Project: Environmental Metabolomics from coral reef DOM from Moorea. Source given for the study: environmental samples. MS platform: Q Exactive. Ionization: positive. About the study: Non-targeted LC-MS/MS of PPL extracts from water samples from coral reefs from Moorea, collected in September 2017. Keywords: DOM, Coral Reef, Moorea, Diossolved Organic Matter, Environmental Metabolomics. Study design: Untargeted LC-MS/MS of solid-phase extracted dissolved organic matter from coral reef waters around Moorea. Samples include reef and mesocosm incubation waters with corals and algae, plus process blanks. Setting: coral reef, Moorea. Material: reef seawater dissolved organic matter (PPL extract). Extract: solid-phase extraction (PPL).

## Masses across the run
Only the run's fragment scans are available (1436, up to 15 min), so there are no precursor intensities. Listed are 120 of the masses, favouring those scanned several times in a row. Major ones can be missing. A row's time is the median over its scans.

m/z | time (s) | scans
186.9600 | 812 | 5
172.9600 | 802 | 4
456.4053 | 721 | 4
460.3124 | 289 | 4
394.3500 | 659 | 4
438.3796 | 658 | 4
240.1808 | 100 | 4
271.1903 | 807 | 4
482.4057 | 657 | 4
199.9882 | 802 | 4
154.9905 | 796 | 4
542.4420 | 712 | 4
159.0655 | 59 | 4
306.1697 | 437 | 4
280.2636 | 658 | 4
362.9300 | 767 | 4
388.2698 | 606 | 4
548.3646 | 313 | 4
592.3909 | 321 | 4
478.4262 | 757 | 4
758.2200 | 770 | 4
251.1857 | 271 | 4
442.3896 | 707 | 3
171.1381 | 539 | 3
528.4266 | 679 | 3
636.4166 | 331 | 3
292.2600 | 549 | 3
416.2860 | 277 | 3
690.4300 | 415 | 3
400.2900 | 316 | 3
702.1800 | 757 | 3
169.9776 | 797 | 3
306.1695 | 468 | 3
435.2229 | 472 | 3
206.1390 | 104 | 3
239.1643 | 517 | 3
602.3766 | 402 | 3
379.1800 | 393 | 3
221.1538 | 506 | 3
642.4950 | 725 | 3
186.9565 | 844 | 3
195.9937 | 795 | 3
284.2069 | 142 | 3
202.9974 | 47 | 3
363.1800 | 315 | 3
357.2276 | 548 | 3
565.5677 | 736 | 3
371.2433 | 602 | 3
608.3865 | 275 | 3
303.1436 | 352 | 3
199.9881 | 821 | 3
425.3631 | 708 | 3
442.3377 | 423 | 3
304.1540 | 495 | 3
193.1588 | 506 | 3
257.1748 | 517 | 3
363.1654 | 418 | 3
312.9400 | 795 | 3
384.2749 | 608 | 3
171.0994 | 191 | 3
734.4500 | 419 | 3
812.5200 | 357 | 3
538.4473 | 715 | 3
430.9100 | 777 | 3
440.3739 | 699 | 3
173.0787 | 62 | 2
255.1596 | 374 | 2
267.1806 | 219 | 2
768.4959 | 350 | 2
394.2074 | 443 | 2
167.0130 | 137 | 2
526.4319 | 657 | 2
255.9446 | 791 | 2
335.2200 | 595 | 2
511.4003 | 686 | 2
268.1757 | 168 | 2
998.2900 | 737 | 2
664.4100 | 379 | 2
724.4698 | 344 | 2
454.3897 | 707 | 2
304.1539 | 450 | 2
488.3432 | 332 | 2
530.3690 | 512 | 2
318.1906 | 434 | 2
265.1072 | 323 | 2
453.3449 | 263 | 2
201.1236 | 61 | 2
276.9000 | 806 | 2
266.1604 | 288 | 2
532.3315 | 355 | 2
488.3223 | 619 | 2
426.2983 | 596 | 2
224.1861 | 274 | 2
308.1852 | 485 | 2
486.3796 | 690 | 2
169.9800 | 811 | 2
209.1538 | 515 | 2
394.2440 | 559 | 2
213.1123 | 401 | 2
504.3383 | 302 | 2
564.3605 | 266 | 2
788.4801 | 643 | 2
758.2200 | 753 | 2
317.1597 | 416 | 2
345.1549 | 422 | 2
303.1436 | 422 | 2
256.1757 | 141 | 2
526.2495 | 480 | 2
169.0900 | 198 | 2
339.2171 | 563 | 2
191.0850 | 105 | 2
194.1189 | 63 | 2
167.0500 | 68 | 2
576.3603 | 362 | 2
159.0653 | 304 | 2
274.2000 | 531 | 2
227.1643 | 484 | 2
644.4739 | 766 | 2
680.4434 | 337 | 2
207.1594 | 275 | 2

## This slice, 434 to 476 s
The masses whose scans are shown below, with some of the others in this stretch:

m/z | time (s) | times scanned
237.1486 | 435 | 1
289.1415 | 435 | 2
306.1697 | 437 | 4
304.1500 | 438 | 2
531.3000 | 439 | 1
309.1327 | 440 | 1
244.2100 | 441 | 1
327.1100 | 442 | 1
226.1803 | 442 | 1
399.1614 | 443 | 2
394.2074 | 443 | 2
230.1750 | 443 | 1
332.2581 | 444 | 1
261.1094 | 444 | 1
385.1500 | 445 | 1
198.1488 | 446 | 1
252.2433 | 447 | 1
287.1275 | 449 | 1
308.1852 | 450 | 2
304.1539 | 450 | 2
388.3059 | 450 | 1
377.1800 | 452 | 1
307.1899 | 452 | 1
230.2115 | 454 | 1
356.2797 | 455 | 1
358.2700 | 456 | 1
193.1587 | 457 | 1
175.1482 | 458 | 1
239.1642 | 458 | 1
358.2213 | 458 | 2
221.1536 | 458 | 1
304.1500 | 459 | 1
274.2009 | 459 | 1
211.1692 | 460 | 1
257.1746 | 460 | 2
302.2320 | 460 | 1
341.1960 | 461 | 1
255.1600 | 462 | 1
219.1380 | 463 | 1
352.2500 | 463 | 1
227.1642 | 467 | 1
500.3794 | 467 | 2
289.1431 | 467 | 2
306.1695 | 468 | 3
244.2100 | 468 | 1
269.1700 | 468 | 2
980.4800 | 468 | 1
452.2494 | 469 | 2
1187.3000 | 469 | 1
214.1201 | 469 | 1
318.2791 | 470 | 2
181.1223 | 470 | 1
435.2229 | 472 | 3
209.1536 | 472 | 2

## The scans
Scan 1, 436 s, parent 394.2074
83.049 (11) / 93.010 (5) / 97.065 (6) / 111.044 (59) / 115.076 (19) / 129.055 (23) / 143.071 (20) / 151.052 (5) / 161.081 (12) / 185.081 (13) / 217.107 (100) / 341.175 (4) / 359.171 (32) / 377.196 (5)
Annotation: Ion C17H32NO9+, likely [M+NH4]+ of C17H28O9; structure open.
Peak assignments: m/z 83.049 C5H7O+; m/z 97.065 C6H9O+; m/z 111.044 C6H7O2+; m/z 115.076 C6H11O2+; m/z 129.055 C6H9O3+; m/z 143.071 C7H11O3+; m/z 161.081 C7H13O4+; m/z 185.081 C9H13O4+; m/z 217.107 C10H17O5+; m/z 359.171 C17H27O8+

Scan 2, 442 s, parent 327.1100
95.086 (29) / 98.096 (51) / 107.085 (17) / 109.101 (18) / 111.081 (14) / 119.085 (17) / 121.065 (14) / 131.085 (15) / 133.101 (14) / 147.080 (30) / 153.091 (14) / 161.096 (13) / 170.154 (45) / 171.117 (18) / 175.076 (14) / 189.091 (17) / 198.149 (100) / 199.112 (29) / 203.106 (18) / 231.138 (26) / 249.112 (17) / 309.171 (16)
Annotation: Fragments with one fitting formula: 171.117 C13H15+, 133.101 C10H13+, 131.085 C10H11+, 121.065 C8H9O+, 119.085 C9H11+, 111.081 C7H11O+, 109.101 C8H13+, 107.085 C8H11+, 98.096 C6H12N+, 95.086 C7H11+. No confident formula. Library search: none.

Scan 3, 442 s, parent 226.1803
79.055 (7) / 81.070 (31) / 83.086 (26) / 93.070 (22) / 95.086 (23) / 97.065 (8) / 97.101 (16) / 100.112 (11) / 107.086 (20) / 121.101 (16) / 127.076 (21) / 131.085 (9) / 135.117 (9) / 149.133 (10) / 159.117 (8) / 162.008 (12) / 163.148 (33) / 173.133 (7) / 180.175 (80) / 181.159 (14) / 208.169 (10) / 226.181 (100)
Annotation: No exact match. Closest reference: Brassylic acid, O=C(O)CCCCCCCCCCCC(=O)O ([M+H-H2O]+ 227.1642), shifted by -0.9840 (+HN -O). That gives C13H24NO2+. Treat the relationship as a lead only.
Peak assignments: m/z 79.055 C6H7+; m/z 81.070 C6H9+; m/z 83.086 C6H11+; m/z 93.070 C7H9+; m/z 95.086 C7H11+; m/z 97.065 C6H9O+; m/z 97.101 C7H13+; m/z 107.086 C8H11+; m/z 121.101 C9H13+; m/z 131.085 C10H11+; m/z 135.117 C10H15+; m/z 149.133 C11H17+; m/z 163.148 C12H19+; m/z 173.133 C13H17+; m/z 180.175 C12H22N+; m/z 181.159 C12H21O+; m/z 208.169 C13H22NO+; m/z 226.181 C13H24NO2+ precursor

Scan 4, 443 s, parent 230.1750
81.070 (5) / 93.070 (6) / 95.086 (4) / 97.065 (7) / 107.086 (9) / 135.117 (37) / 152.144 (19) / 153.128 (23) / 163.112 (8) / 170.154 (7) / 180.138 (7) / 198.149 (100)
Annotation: Ion C12H24NO3+, likely [M+H]+ of C12H23NO3; structure open. Likely class: Fatty Acyls.
Peak assignments: m/z 81.070 C6H9+; m/z 93.070 C7H9+; m/z 95.086 C7H11+; m/z 97.065 C6H9O+; m/z 107.086 C8H11+; m/z 135.117 C10H15+; m/z 152.144 C10H18N+; m/z 153.128 C10H17O+; m/z 163.112 C11H15O+; m/z 170.154 C10H20NO+; m/z 180.138 C11H18NO+; m/z 198.149 C11H20NO2+

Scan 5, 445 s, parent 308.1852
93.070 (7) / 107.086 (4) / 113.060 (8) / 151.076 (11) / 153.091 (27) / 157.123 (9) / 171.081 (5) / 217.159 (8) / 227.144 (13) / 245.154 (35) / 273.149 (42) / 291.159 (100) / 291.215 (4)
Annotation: Ion C17H26NO4+, likely [M+NH4]+ of C17H22O4; structure open.
Peak assignments: m/z 93.070 C7H9+; m/z 107.086 C8H11+; m/z 113.060 C6H9O2+; m/z 151.076 C9H11O2+; m/z 153.091 C9H13O2+; m/z 157.123 C9H17O2+; m/z 217.159 C15H21O+; m/z 227.144 C16H19O+; m/z 245.154 C16H21O2+; m/z 273.149 C17H21O3+; m/z 291.159 C17H23O4+

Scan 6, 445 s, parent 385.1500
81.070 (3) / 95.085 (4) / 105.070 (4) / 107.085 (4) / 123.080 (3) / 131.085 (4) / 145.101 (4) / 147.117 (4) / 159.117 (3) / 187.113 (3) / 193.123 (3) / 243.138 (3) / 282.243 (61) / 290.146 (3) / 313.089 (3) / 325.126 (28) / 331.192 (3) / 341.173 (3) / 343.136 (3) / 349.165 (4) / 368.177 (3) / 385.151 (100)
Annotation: Fragments with one fitting formula: 147.117 C11H15+, 145.101 C11H13+, 123.080 C8H11O+, 107.085 C8H11+, 105.070 C8H9+, 95.085 C7H11+, 81.070 C6H9+. No confident formula. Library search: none.

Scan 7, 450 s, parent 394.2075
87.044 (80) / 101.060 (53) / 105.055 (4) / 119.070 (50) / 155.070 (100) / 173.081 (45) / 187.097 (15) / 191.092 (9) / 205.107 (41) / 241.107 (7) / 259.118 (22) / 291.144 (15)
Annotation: Ion C17H32NO9+, likely [M+NH4]+ of C17H28O9; structure open. Likely class: Carboxylic acids and derivatives.
Peak assignments: m/z 87.044 C4H7O2+; m/z 101.060 C5H9O2+; m/z 105.055 C4H9O3+; m/z 119.070 C5H11O3+; m/z 155.070 C8H11O3+; m/z 173.081 C8H13O4+; m/z 187.097 C9H15O4+; m/z 191.092 C8H15O5+; m/z 205.107 C9H17O5+; m/z 259.118 C12H19O6+; m/z 291.144 C13H23O7+
Candidates for C17H28O9 [M+NH4]+, with the chance of each: COC(=O)CC(C)OC(=O)CC(C)OC(=O)CC(C)OC(=O)CC(C)O (in silico), p=18%; not listed, p=82%

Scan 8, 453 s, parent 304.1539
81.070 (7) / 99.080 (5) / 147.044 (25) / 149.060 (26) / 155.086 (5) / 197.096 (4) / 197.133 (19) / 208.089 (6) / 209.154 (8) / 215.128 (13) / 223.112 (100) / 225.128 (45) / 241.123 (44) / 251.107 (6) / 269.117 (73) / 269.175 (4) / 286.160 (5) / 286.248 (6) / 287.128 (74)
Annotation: Ion C17H22NO4+, likely [M+NH4]+ of C17H18O4; structure open.
Peak assignments: m/z 81.070 C6H9+; m/z 99.080 C6H11O+; m/z 147.044 C9H7O2+; m/z 149.060 C9H9O2+; m/z 155.086 C12H11+; m/z 197.096 C14H13O+; m/z 197.133 C15H17+; m/z 215.128 C11H19O4+; m/z 223.112 C16H15O+; m/z 225.128 C16H17O+; m/z 241.123 C16H17O2+; m/z 251.107 C17H15O2+; m/z 269.117 C17H17O3+; m/z 287.128 C17H19O4+

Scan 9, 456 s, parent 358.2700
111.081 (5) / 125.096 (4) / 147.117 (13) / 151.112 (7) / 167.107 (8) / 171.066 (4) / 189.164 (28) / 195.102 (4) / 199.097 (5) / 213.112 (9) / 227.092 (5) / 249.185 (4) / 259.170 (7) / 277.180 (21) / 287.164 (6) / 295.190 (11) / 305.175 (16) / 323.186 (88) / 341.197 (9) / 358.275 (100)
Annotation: Fragments with one fitting formula: 167.107 C10H15O2+, 151.112 C10H15O+, 147.117 C11H15+, 111.081 C7H11O+. No confident formula. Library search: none.

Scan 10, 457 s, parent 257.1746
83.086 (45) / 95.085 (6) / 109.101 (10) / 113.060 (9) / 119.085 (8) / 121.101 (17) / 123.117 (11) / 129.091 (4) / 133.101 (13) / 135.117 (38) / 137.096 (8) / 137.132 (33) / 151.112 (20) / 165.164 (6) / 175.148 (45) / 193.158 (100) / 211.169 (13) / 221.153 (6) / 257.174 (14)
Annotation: Ion formula C14H25O4+; adduct and structure open.
Peak assignments: m/z 83.086 C6H11+; m/z 95.085 C7H11+; m/z 109.101 C8H13+; m/z 113.060 C6H9O2+; m/z 119.085 C9H11+; m/z 121.101 C9H13+; m/z 123.117 C9H15+; m/z 129.091 C7H13O2+; m/z 133.101 C10H13+; m/z 135.117 C10H15+; m/z 137.096 C9H13O+; m/z 137.132 C10H17+; m/z 151.112 C10H15O+; m/z 165.164 C12H21+; m/z 175.148 C13H19+; m/z 193.158 C13H21O+; m/z 211.169 C13H23O2+; m/z 221.153 C14H21O2+; m/z 257.174 C14H25O4+ precursor

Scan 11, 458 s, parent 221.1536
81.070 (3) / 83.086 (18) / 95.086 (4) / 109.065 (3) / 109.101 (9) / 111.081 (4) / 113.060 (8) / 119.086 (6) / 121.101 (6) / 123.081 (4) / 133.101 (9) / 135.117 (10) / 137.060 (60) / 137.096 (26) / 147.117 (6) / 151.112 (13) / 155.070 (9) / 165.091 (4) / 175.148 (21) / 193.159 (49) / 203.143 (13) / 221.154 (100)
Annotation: Ion formula C14H21O2+; adduct and structure open.
Peak assignments: m/z 81.070 C6H9+; m/z 83.086 C6H11+; m/z 95.086 C7H11+; m/z 109.065 C7H9O+; m/z 109.101 C8H13+; m/z 111.081 C7H11O+; m/z 113.060 C6H9O2+; m/z 119.086 C9H11+; m/z 121.101 C9H13+; m/z 123.081 C8H11O+; m/z 133.101 C10H13+; m/z 135.117 C10H15+; m/z 137.060 C8H9O2+; m/z 137.096 C9H13O+; m/z 147.117 C11H15+; m/z 151.112 C10H15O+; m/z 165.091 C10H13O2+; m/z 175.148 C13H19+; m/z 193.159 C13H21O+; m/z 203.143 C14H19O+; m/z 221.154 C14H21O2+ precursor

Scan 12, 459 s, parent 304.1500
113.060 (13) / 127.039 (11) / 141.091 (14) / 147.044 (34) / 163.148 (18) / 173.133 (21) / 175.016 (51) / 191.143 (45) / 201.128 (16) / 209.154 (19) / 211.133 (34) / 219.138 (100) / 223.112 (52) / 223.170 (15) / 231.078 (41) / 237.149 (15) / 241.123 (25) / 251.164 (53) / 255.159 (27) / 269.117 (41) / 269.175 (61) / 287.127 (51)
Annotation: Fragments with one fitting formula: 173.133 C13H17+, 163.148 C12H19+, 141.091 C8H13O2+, 127.039 C6H7O3+, 113.060 C6H9O2+. No confident formula. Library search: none.

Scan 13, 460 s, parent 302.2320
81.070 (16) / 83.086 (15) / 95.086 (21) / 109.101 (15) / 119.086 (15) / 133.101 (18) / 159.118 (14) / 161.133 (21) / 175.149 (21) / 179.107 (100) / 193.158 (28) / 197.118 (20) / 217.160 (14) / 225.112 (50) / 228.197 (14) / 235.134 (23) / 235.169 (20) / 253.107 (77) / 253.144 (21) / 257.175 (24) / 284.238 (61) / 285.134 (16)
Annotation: Neutral losses: C2H7N to 257.175. Fragments with one fitting formula: 109.101 C8H13+, 95.086 C7H11+, 83.086 C6H11+, 81.070 C6H9+. No confident formula. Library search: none.

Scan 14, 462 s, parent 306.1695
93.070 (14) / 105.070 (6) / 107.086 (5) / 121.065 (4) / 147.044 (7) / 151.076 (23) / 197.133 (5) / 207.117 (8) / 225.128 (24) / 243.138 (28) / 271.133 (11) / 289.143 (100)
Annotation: Ion C17H24NO4+, likely [M+NH4]+ of C17H20O4; structure open.
Peak assignments: m/z 93.070 C7H9+; m/z 105.070 C8H9+; m/z 107.086 C8H11+; m/z 121.065 C8H9O+; m/z 147.044 C9H7O2+; m/z 151.076 C9H11O2+; m/z 197.133 C15H17+; m/z 207.117 C16H15+; m/z 225.128 C16H17O+; m/z 243.138 C16H19O2+; m/z 271.133 C17H19O3+; m/z 289.143 C17H21O4+

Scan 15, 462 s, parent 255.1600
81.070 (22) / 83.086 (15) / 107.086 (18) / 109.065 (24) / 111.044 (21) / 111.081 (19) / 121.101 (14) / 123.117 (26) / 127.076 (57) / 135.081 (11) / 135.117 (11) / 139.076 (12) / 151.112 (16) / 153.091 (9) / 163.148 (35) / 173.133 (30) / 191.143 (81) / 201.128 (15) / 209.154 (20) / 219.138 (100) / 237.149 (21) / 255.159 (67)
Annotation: Ion formula C14H23O4+; adduct and structure open.
Peak assignments: m/z 81.070 C6H9+; m/z 83.086 C6H11+; m/z 107.086 C8H11+; m/z 109.065 C7H9O+; m/z 111.044 C6H7O2+; m/z 111.081 C7H11O+; m/z 121.101 C9H13+; m/z 123.117 C9H15+; m/z 127.076 C7H11O2+; m/z 135.081 C9H11O+; m/z 135.117 C10H15+; m/z 139.076 C8H11O2+; m/z 151.112 C10H15O+; m/z 153.091 C9H13O2+; m/z 163.148 C12H19+; m/z 173.133 C13H17+; m/z 191.143 C13H19O+; m/z 201.128 C14H17O+; m/z 209.154 C13H21O2+; m/z 219.138 C14H19O2+; m/z 237.149 C14H21O3+; m/z 255.159 C14H23O4+ precursor

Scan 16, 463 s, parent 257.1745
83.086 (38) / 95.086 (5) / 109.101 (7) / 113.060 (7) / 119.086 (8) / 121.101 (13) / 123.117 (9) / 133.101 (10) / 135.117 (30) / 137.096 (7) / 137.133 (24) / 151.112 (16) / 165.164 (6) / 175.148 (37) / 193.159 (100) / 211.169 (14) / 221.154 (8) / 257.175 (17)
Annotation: Ion formula C14H25O4+; adduct and structure open.
Peak assignments: m/z 83.086 C6H11+; m/z 95.086 C7H11+; m/z 109.101 C8H13+; m/z 113.060 C6H9O2+; m/z 119.086 C9H11+; m/z 121.101 C9H13+; m/z 123.117 C9H15+; m/z 133.101 C10H13+; m/z 135.117 C10H15+; m/z 137.096 C9H13O+; m/z 137.133 C10H17+; m/z 151.112 C10H15O+; m/z 165.164 C12H21+; m/z 175.148 C13H19+; m/z 193.159 C13H21O+; m/z 211.169 C13H23O2+; m/z 221.154 C14H21O2+; m/z 257.175 C14H25O4+ precursor

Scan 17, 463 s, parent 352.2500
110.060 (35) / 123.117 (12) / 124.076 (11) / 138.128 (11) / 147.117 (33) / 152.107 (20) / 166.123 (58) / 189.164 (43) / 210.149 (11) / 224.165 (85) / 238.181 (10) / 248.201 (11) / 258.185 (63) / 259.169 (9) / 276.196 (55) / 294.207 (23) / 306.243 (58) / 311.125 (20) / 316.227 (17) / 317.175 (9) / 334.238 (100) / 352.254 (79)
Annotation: Neutral losses: H2O to 334.238. Candidate ion formulas, none certain: C20H34NO4+ 0.87. Assuming C20H34NO4+: fragments: 334.238 C20H32NO3+, 316.227 C20H30NO2+, 306.243 C19H32NO2+, 294.207 C17H28NO3+, 276.196 C17H26NO2+, 259.169 C17H23O2+, 258.185 C17H24NO+, 248.201 C16H26NO+, 238.181 C14H24NO2+, 224.165 C13H22NO2+, 210.149 C12H20NO2+, 189.164 C14H21+, 166.123 C10H16NO+, 152.107 C9H14NO+, 147.117 C11H15+, 138.128 C9H16N+, 124.076 C7H10NO+, 123.117 C9H15+, 110.060 C6H8NO+. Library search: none.

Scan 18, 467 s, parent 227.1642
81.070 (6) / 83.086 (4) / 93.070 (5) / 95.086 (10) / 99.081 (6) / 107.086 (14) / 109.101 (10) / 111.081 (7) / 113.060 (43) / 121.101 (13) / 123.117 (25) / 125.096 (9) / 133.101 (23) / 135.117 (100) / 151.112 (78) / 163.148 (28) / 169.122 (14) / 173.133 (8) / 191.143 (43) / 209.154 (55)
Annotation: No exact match. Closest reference: Loliolide, CC1(C)CC(O)CC2(C)OC(=O)C=C12 ([M+H]+ 197.1172), shifted by +30.0470 (+C2H6). That gives C13H22O3 ([M+H]+). The link is tentative.
Peak assignments: m/z 81.070 C6H9+; m/z 93.070 C7H9+; m/z 95.086 C7H11+; m/z 107.086 C8H11+; m/z 109.101 C8H13+; m/z 113.060 C6H9O2+; m/z 121.101 C9H13+; m/z 123.117 C9H15+; m/z 125.096 C8H13O+; m/z 133.101 C10H13+; m/z 135.117 C10H15+; m/z 151.112 C10H15O+; m/z 163.148 C12H19+; m/z 169.122 C10H17O2+; m/z 173.133 C13H17+; m/z 191.143 C13H19O+; m/z 209.154 C13H21O2+

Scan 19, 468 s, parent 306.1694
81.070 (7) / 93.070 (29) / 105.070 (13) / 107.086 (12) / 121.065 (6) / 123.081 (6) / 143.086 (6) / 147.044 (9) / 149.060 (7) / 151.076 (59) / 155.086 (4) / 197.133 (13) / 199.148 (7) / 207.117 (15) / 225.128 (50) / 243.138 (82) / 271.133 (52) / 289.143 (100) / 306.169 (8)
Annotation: Ion C17H24NO4+, likely [M+NH4]+ of C17H20O4; structure open.
Peak assignments: m/z 81.070 C6H9+; m/z 93.070 C7H9+; m/z 105.070 C8H9+; m/z 107.086 C8H11+; m/z 121.065 C8H9O+; m/z 123.081 C8H11O+; m/z 143.086 C11H11+; m/z 147.044 C9H7O2+; m/z 149.060 C9H9O2+; m/z 151.076 C9H11O2+; m/z 155.086 C12H11+; m/z 197.133 C15H17+; m/z 199.148 C15H19+; m/z 207.117 C16H15+; m/z 225.128 C16H17O+; m/z 243.138 C16H19O2+; m/z 271.133 C17H19O3+; m/z 289.143 C17H21O4+; m/z 306.169 C17H24NO4+ precursor

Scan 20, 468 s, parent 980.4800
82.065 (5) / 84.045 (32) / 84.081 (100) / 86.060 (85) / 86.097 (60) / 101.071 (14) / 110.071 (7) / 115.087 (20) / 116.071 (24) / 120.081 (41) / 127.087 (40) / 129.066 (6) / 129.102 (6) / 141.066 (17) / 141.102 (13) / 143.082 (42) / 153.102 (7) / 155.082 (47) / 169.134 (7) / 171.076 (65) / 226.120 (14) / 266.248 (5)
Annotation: Fragments with one fitting formula: 171.076 C7H11N2O3+, 169.134 C9H17N2O+, 155.082 C7H11N2O2+, 153.102 C8H13N2O+, 143.082 C6H11N2O2+, 141.102 C7H13N2O+, 141.066 C6H9N2O2+, 129.066 C5H9N2O2+, 127.087 C6H11N2O+, 120.081 C8H10N+, 116.071 C5H10NO2+, 115.087 C5H11N2O+, 110.071 C5H8N3+, 101.071 C4H9N2O+, 86.097 C5H12N+, 86.060 C4H8NO+, 84.081 C5H10N+, 84.045 C4H6NO+, 82.065 C5H8N+. No confident formula. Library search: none.

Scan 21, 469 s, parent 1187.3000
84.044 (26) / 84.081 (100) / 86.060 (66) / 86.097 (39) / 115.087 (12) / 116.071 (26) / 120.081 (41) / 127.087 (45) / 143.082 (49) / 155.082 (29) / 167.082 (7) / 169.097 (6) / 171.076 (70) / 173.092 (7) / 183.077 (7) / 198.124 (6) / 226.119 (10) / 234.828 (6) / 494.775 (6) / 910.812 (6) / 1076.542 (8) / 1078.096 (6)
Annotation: Fragments with one fitting formula: 173.092 C7H13N2O3+, 171.076 C7H11N2O3+, 169.097 C8H13N2O2+, 167.082 C8H11N2O2+, 155.082 C7H11N2O2+, 143.082 C6H11N2O2+, 127.087 C6H11N2O+, 120.081 C8H10N+, 116.071 C5H10NO2+, 115.087 C5H11N2O+, 86.097 C5H12N+, 86.060 C4H8NO+, 84.081 C5H10N+, 84.044 C4H6NO+. No confident formula. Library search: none.

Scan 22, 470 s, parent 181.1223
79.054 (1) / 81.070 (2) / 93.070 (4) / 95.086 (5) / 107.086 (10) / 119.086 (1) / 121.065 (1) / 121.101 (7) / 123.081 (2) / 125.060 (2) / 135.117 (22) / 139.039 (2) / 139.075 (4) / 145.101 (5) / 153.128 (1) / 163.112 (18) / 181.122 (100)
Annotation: [M+H]+, C11H16O2, C1(=O)C=C2C(C)(C)CCCC2(C)O1, Dihydroactinidiolide [level 2]. Belongs to Benzofurans.
Peak assignments: m/z 81.070 C6H9+; m/z 93.070 C7H9+; m/z 95.086 C7H11+; m/z 107.086 C8H11+; m/z 119.086 C9H11+; m/z 121.101 C9H13+; m/z 123.081 C8H11O+; m/z 125.060 C7H9O2+; m/z 135.117 C10H15+; m/z 139.075 C8H11O2+; m/z 145.101 C11H13+; m/z 153.128 C10H17O+; m/z 163.112 C11H15O+; m/z 181.122 C11H17O2+ precursor

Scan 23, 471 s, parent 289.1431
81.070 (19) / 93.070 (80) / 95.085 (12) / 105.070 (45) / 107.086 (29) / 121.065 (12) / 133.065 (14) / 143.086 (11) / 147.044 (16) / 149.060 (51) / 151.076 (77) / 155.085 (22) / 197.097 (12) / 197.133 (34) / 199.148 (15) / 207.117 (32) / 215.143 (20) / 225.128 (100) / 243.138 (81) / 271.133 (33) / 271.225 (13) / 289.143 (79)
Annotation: Appears at about the same time as scan 14, and the two masses fit one molecule, C17H20O4, as [M+NH4]+ there and [M+H]+ here. So this ion is probably C17H21O4+.
Peak assignments: m/z 81.070 C6H9+; m/z 93.070 C7H9+; m/z 95.085 C7H11+; m/z 105.070 C8H9+; m/z 107.086 C8H11+; m/z 121.065 C8H9O+; m/z 133.065 C9H9O+; m/z 143.086 C11H11+; m/z 147.044 C9H7O2+; m/z 149.060 C9H9O2+; m/z 151.076 C9H11O2+; m/z 155.085 C12H11+; m/z 197.097 C14H13O+; m/z 197.133 C15H17+; m/z 199.148 C15H19+; m/z 207.117 C16H15+; m/z 215.143 C15H19O+; m/z 225.128 C16H17O+; m/z 243.138 C16H19O2+; m/z 271.133 C17H19O3+; m/z 289.143 C17H21O4+ precursor

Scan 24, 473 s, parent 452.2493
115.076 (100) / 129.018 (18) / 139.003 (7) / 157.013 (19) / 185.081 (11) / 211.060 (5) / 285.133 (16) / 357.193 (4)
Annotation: Ion C20H38NO10+, likely [M+NH4]+ of C20H34O10; structure open.
Peak assignments: m/z 115.076 C6H11O2+; m/z 129.018 C5H5O4+; m/z 157.013 C6H5O5+; m/z 185.081 C9H13O4+; m/z 211.060 C10H11O5+

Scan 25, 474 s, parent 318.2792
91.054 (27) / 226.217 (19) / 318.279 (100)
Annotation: Ion formula C21H36NO+; adduct and structure open. Likely class: Benzene and substituted derivatives.
Peak assignments: m/z 91.054 C7H7+; m/z 226.217 C14H28NO+; m/z 318.279 C21H36NO+ precursor

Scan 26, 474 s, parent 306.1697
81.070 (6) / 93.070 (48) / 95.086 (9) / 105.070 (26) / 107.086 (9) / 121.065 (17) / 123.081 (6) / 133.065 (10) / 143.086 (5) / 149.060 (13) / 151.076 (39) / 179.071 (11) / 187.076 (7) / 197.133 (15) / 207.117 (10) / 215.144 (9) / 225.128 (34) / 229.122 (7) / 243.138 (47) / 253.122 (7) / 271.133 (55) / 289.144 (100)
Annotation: Ion C17H24NO4+, likely [M+NH4]+ of C17H20O4; structure open.
Peak assignments: m/z 81.070 C6H9+; m/z 93.070 C7H9+; m/z 95.086 C7H11+; m/z 105.070 C8H9+; m/z 107.086 C8H11+; m/z 121.065 C8H9O+; m/z 123.081 C8H11O+; m/z 133.065 C9H9O+; m/z 143.086 C11H11+; m/z 149.060 C9H9O2+; m/z 151.076 C9H11O2+; m/z 179.071 C10H11O3+; m/z 187.076 C12H11O2+; m/z 197.133 C15H17+; m/z 207.117 C16H15+; m/z 215.144 C15H19O+; m/z 225.128 C16H17O+; m/z 229.122 C15H17O2+; m/z 243.138 C16H19O2+; m/z 253.122 C17H17O2+; m/z 271.133 C17H19O3+; m/z 289.144 C17H21O4+

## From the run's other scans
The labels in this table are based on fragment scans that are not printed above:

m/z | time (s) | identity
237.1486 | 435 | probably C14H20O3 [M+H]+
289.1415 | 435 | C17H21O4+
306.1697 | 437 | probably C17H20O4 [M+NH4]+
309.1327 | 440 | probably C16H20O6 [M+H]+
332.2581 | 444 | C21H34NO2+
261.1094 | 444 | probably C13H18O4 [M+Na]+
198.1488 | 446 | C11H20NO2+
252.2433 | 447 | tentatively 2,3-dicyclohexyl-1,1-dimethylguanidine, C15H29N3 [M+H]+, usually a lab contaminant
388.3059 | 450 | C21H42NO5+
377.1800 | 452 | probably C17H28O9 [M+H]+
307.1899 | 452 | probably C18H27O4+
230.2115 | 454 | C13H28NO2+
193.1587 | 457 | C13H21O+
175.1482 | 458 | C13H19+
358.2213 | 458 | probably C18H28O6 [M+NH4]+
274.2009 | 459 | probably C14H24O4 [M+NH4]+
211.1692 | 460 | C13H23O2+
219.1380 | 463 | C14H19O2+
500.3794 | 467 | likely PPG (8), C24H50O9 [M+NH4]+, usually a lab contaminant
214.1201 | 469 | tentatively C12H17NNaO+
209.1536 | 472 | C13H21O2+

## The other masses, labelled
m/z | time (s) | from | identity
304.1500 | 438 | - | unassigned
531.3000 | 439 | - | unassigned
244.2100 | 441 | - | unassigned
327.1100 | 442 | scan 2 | unassigned
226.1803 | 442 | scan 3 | C13H24NO2+
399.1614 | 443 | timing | probably [M+Na]+ of the molecule that gives 394.2074 (C17H28O9)
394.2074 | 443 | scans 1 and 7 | probably C17H28O9 [M+NH4]+
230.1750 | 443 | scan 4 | probably C12H23NO3 [M+H]+
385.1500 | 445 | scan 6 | unassigned
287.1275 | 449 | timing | probably [M+H]+ of the molecule that gives 304.1539 (C17H18O4)
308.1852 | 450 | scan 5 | probably C17H22O4 [M+NH4]+
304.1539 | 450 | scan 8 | probably C17H18O4 [M+NH4]+
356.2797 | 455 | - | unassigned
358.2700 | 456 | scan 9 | unassigned
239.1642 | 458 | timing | probably [M+H-H2O]+ of the molecule that gives 274.2009 (C14H24O4)
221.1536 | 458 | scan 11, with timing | probably [M+H-2H2O]+ of the molecule that gives 274.2009 (C14H24O4)
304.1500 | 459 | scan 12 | unassigned
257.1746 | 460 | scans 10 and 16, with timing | probably [M+H]+ of the molecule that gives 274.2009 (C14H24O4)
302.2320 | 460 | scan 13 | unassigned
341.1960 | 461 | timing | probably [M+H]+ of the molecule that gives 358.2213 (C18H28O6)
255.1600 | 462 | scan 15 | C14H23O4+
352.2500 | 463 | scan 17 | unassigned
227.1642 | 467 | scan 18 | probably C13H22O3 [M+H]+
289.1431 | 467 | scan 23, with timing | probably [M+H]+ of the molecule that gives 306.1695 (C17H20O4)
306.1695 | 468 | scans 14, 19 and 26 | probably C17H20O4 [M+NH4]+
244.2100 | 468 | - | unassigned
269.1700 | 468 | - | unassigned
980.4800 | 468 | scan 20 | unassigned
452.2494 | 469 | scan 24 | probably C20H34O10 [M+NH4]+
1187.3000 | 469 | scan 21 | unassigned
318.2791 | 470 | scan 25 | C21H36NO+
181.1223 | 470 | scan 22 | putatively Dihydroactinidiolide, C11H16O2 [M+H]+
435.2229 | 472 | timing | probably [M+H]+ of the molecule that gives 452.2494 (C20H34O10)

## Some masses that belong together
- At 443 s, 2 masses probably come from one molecule, C17H28O9: 394.2074 [M+NH4]+ and 399.1614 [M+Na]+.
- At 450 s, 2 masses probably come from one molecule, C17H18O4: 304.1539 [M+NH4]+ and 287.1275 [M+H]+.
- At 458 s, 2 masses probably come from one molecule, C18H28O6: 358.2213 [M+NH4]+ and 341.1960 [M+H]+.
- At 459 s, 4 masses probably come from one molecule, C14H24O4: 274.2009 [M+NH4]+, 257.1746 [M+H]+, 239.1642 [M+H-H2O]+ and 221.1536 [M+H-2H2O]+.
- At 468 s, 2 masses probably come from one molecule, C17H20O4: 306.1695 [M+NH4]+ and 289.1431 [M+H]+.
- At 469 s, 2 masses probably come from one molecule, C20H34O10: 452.2494 [M+NH4]+ and 435.2229 [M+H]+.